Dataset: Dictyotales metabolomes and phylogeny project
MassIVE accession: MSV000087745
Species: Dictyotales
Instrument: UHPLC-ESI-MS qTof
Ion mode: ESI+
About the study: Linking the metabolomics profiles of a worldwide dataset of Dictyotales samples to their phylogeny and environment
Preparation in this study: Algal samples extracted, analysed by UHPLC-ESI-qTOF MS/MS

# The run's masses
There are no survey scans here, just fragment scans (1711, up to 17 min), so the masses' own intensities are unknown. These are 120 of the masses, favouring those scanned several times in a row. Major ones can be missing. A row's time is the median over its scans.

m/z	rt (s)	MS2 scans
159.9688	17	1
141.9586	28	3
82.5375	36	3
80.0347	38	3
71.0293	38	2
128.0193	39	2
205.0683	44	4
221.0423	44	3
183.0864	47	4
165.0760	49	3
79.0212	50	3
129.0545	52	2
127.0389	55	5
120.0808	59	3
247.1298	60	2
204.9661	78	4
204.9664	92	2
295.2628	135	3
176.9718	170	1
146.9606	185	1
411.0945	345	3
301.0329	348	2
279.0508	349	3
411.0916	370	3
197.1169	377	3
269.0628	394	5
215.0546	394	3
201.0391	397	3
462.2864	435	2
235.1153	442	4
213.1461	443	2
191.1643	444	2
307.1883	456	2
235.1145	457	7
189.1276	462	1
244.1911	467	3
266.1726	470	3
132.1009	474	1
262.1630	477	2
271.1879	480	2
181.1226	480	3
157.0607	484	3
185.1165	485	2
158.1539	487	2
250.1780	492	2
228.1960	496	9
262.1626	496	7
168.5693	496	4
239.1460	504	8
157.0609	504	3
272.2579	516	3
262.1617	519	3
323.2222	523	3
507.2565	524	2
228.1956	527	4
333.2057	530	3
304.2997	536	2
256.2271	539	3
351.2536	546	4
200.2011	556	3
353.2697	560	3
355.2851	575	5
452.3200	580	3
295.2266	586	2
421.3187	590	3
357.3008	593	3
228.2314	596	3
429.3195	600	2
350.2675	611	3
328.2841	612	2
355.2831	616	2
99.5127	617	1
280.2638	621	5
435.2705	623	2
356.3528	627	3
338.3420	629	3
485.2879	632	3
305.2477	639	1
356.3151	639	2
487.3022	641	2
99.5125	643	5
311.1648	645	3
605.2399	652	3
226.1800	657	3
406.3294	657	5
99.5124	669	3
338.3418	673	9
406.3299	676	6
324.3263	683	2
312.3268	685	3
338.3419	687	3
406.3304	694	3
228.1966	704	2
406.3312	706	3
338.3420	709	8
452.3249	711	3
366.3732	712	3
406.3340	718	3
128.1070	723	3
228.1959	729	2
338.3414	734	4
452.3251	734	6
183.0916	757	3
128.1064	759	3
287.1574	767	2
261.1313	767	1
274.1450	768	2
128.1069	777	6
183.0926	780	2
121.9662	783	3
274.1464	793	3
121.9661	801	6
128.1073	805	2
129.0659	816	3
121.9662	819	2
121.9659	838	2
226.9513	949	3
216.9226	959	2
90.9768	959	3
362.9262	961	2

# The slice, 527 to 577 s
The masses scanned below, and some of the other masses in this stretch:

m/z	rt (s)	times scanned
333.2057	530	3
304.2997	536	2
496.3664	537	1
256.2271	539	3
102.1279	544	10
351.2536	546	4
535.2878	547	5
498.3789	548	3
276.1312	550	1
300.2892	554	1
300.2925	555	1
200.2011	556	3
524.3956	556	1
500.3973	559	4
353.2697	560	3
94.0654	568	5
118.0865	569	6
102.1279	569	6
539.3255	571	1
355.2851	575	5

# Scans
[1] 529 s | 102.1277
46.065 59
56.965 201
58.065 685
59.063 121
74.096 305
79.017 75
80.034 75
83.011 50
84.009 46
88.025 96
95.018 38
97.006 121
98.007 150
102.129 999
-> Tentatively Triethylamine, CCN(CC)CC (C6H15N, [M+H]+). Confidence 0.66.
Fragment ions:
- 102.129 = C6H16N+ (precursor)
- 74.096 = C4H12N+
- 58.065 = C3H8N+
- 46.065 = C2H8N+
Ranked candidates for C6H15N [M+H]+:
- 0.66 Triethylamine, CCN(CC)CC
- 0.34 other

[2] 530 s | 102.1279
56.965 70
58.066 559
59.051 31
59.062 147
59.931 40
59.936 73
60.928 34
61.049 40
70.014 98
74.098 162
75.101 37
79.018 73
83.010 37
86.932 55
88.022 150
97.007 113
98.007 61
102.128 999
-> Composition C6H16N+; not identified further. This scan alone may not settle the call.

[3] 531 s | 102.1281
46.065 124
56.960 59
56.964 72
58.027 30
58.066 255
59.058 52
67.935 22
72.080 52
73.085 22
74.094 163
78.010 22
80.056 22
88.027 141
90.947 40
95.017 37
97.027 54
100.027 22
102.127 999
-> Tentatively Triethylamine, CCN(CC)CC (C6H15N, [M+H]+).

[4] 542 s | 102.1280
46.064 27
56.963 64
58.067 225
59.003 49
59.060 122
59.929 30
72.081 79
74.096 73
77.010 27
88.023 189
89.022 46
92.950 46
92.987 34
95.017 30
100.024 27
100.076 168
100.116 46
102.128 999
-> Composition C6H16N+; not identified further. This scan alone may not settle the call.

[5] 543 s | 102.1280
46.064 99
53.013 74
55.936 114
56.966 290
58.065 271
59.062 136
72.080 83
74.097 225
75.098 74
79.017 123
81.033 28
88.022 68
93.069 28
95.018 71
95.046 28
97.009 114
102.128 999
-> Composition C6H16N+; not identified further.

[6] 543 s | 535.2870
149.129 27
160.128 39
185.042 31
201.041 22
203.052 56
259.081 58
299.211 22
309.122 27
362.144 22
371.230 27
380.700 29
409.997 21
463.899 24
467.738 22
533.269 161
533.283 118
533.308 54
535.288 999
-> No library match. No confident formula. Small ions: 149.129 C6H17N2O2+.

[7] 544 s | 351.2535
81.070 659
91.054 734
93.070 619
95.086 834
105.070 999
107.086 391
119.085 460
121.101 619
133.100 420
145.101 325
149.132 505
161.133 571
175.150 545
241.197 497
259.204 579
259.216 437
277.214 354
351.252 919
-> Likely formula C21H34O4 ([M+H]+, ion C21H35O4+). Confidence 0.75.
Fragment ions:
- 351.252 = C21H35O4+ (precursor)
- 259.204 = C18H27O+
- 161.133 = C12H17+
- 149.132 = C11H17+
- 145.101 = C11H13+
- 133.100 = C10H13+
- 121.101 = C9H13+
- 119.085 = C9H11+
- 107.086 = C8H11+
- 105.070 = C8H9+
- 95.086 = C7H11+
- 93.070 = C7H9+
- 91.054 = C7H7+
- 81.070 = C6H9+

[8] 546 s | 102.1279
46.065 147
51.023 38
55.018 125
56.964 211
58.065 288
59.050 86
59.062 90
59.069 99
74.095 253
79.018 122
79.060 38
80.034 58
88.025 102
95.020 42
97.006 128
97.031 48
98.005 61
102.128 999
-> Composition C6H16N+; not identified further. This scan alone may not settle the call.

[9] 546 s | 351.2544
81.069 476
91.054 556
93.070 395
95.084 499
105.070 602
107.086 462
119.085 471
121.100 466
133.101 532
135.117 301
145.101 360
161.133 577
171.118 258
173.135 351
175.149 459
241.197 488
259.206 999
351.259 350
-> A weak lead: MG 18:4, C21H34O4, [M+H]+. Confidence 0.68.
Fragment ions:
- 259.206 = C18H27O+
- 175.149 = C13H19+
- 161.133 = C12H17+
- 145.101 = C11H13+
- 135.117 = C10H15+
- 133.101 = C10H13+
- 119.085 = C9H11+
- 107.086 = C8H11+
- 105.070 = C8H9+
- 93.070 = C7H9+
- 91.054 = C7H7+
- 81.069 = C6H9+

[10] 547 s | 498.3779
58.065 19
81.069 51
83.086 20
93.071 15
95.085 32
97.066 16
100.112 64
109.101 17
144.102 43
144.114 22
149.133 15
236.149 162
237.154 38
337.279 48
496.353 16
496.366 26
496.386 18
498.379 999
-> [M+H]+ of LDGTS 18:2, C28H51NO6 (rule-based lipid annotation). The chain is known only by its carbons and double bonds.
Fragment ions:
- 498.379 = C28H52NO6+ (precursor)
- 236.149 = C10H22NO5+
- 149.133 = C11H17+
- 144.102 = C7H14NO2+
- 109.101 = C8H13+
- 100.112 = C6H14N+
- 95.085 = C7H11+
- 83.086 = C6H11+
- 81.069 = C6H9+
- 58.065 = C3H8N+

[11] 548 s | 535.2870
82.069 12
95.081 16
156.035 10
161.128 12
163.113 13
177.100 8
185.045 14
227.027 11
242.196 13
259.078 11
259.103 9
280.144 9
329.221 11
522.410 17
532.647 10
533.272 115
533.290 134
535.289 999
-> Composition C27H44NaO9+; not identified further. This ion alone may not settle the call.

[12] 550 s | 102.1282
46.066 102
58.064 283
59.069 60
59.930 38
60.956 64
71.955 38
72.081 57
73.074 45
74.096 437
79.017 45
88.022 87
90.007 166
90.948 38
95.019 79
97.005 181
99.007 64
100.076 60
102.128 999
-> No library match. No confident formula. Mass differences fit C4H8 to 46.066. Small ions: 74.096 C4H12N+, 72.081 C4H10N+, 58.064 C3H8N+, 46.066 C2H8N+.

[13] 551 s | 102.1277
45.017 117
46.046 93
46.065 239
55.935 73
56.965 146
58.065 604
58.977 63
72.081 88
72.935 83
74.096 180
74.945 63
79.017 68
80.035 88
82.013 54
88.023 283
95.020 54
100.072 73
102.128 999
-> Tentatively Triethylamine, CCN(CC)CC (C6H15N, [M+H]+).

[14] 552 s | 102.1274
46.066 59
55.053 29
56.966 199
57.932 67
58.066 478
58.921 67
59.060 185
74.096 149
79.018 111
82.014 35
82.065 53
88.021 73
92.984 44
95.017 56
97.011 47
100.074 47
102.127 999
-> Tentatively Triethylamine, CCN(CC)CC (C6H15N, [M+H]+).

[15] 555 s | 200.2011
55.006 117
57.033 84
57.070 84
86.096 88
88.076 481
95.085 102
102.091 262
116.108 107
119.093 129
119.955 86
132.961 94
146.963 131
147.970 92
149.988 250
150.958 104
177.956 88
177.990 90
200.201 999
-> Likely formula C12H25NO ([M+H]+, ion C12H26NO+).

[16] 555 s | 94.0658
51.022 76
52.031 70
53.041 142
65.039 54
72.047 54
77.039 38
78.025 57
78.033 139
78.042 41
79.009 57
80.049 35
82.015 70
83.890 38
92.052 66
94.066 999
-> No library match. No confident formula. Mass differences fit NH3 to 77.039. Small ions: 80.049 C5H6N+, 78.033 C5H4N+, 77.039 C6H5+, 65.039 C5H5+.

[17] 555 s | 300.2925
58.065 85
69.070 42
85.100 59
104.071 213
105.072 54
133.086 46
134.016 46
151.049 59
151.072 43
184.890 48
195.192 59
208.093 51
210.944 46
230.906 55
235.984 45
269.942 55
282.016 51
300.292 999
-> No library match. No confident formula. Small ions: 69.070 C5H9+, 58.065 C3H8N+.

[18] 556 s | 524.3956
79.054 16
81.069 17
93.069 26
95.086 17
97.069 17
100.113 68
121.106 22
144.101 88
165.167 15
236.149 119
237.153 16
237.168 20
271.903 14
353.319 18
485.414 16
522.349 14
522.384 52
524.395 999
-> lyso-DGTS or lyso-DGTA betaine lipid; LDGTS 20:3; C30H53NO6; [M+H]+.
Fragment ions:
- 524.395 = C30H54NO6+ (precursor)
- 236.149 = C10H22NO5+
- 144.101 = C7H14NO2+
- 100.113 = C6H14N+
- 95.086 = C7H11+
- 93.069 = C7H9+
- 81.069 = C6H9+
- 79.054 = C6H7+

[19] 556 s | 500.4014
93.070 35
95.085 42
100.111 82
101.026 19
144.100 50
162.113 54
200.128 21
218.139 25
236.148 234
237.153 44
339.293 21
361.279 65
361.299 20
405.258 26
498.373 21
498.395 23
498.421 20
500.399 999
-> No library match. No confident formula. Small ions: 162.113 C7H16NO3+, 100.111 C6H14N+, 95.085 C7H11+, 93.070 C7H9+.

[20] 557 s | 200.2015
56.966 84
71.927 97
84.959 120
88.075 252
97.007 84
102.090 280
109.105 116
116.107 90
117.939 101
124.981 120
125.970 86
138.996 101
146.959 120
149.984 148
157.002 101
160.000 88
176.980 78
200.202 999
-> Composition C12H26NO+; not identified further. This scan alone may not settle the call.

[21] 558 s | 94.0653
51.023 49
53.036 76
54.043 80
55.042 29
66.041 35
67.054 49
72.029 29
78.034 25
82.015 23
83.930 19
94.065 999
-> Composition C6H8N+; not identified further. This scan alone may not settle the call.

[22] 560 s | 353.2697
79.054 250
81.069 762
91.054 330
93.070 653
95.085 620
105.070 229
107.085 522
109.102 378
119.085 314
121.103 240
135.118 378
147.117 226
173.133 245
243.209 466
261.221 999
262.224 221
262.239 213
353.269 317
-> A weak lead: MG 18:3, C21H36O4, [M+H]+. Confidence 0.55.
Fragment ions:
- 353.269 = C21H37O4+ (precursor)
- 261.221 = C18H29O+
- 173.133 = C13H17+
- 147.117 = C11H15+
- 119.085 = C9H11+
- 109.102 = C8H13+
- 107.085 = C8H11+
- 105.070 = C8H9+
- 95.085 = C7H11+
- 93.070 = C7H9+
- 91.054 = C7H7+
- 81.069 = C6H9+
- 79.054 = C6H7+

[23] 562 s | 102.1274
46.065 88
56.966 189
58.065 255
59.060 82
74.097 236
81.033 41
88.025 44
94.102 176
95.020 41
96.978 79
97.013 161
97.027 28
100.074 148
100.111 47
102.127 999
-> Tentatively Triethylamine, CCN(CC)CC (C6H15N, [M+H]+).

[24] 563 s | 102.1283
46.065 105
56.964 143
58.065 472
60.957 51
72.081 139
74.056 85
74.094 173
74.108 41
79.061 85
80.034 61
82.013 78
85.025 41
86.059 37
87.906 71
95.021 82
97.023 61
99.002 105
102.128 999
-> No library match. No confident formula. Mass differences fit C4H8 to 46.065. Small ions: 72.081 C4H10N+, 58.065 C3H8N+, 46.065 C2H8N+.

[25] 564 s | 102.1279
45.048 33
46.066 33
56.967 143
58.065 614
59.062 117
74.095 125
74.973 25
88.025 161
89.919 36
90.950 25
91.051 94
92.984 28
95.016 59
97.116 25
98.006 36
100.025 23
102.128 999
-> Tentatively Triethylamine, CCN(CC)CC (C6H15N, [M+H]+).

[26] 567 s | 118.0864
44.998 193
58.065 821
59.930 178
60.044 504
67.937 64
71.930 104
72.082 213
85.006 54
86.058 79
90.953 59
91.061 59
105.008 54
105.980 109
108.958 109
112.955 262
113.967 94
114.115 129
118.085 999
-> Best ion formula, uncertain: C5H12NO2+. Confidence 0.87.
Fragment ions:
- 118.085 = C5H12NO2+ (precursor)
- 72.082 = C4H10N+
- 60.044 = C2H6NO+
- 58.065 = C3H8N+
- 44.998 = CHO2+

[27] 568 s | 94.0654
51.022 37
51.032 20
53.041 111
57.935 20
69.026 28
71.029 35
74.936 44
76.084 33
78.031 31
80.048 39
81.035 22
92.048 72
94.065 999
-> Composition C6H8N+; not identified further. This scan alone may not settle the call.

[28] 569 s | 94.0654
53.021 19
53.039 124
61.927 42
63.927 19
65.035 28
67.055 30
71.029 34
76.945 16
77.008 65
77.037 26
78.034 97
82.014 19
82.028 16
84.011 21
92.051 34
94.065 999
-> Composition C6H8N+; not identified further. This scan alone may not settle the call.

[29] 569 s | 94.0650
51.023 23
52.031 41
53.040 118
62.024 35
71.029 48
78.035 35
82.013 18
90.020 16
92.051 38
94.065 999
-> Composition C6H8N+; not identified further. This scan alone may not settle the call.

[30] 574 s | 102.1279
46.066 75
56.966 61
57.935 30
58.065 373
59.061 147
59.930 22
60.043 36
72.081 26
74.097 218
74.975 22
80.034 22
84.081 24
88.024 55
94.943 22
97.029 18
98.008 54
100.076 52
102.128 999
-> Tentatively Triethylamine, CCN(CC)CC (C6H15N, [M+H]+). This scan alone may not settle the call. Confidence 0.61.
Fragment ions:
- 102.128 = C6H16N+ (precursor)
- 74.097 = C4H12N+
- 72.081 = C4H10N+
- 58.065 = C3H8N+
- 46.066 = C2H8N+
Ranked candidates for C6H15N [M+H]+:
- 0.61 Triethylamine, CCN(CC)CC
- 0.39 other

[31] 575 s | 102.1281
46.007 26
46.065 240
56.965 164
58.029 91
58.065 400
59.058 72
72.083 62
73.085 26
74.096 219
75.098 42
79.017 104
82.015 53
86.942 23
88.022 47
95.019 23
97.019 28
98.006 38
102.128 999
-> Tentatively Triethylamine, CCN(CC)CC (C6H15N, [M+H]+). Confidence 0.64.
Fragment ions:
- 102.128 = C6H16N+ (precursor)
- 74.096 = C4H12N+
- 58.065 = C3H8N+
- 46.065 = C2H8N+
Ranked candidates for C6H15N [M+H]+:
- 0.64 Triethylamine, CCN(CC)CC
- 0.36 other

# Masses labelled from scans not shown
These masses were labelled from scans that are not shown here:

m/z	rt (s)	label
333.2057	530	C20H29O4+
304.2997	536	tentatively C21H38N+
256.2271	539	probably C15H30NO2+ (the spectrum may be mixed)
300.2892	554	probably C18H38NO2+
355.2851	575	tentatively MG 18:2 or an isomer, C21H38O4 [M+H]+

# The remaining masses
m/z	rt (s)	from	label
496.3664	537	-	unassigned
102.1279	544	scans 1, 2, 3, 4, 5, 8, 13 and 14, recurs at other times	tentatively Triethylamine, C6H15N [M+H]+, usually a lab contaminant (perhaps background, or a peak's tail)
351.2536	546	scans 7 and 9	tentatively MG 18:4, C21H34O4 [M+H]+
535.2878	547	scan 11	probably C27H44NaO9+
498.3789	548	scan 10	LDGTS 18:2, C28H51NO6 [M+H]+
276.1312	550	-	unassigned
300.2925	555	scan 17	unassigned
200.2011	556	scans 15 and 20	probably C12H25NO [M+H]+
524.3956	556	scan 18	LDGTS 20:3, C30H53NO6 [M+H]+
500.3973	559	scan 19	unassigned
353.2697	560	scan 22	tentatively MG 18:3, C21H36O4 [M+H]+
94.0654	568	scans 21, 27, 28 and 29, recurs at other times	probably C6H8N+ (perhaps background, or a peak's tail)
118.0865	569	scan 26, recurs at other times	tentatively C5H12NO2+ (perhaps background, or a peak's tail)
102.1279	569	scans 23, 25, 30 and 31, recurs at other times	tentatively Triethylamine, C6H15N [M+H]+, usually a lab contaminant (perhaps background, or a peak's tail)
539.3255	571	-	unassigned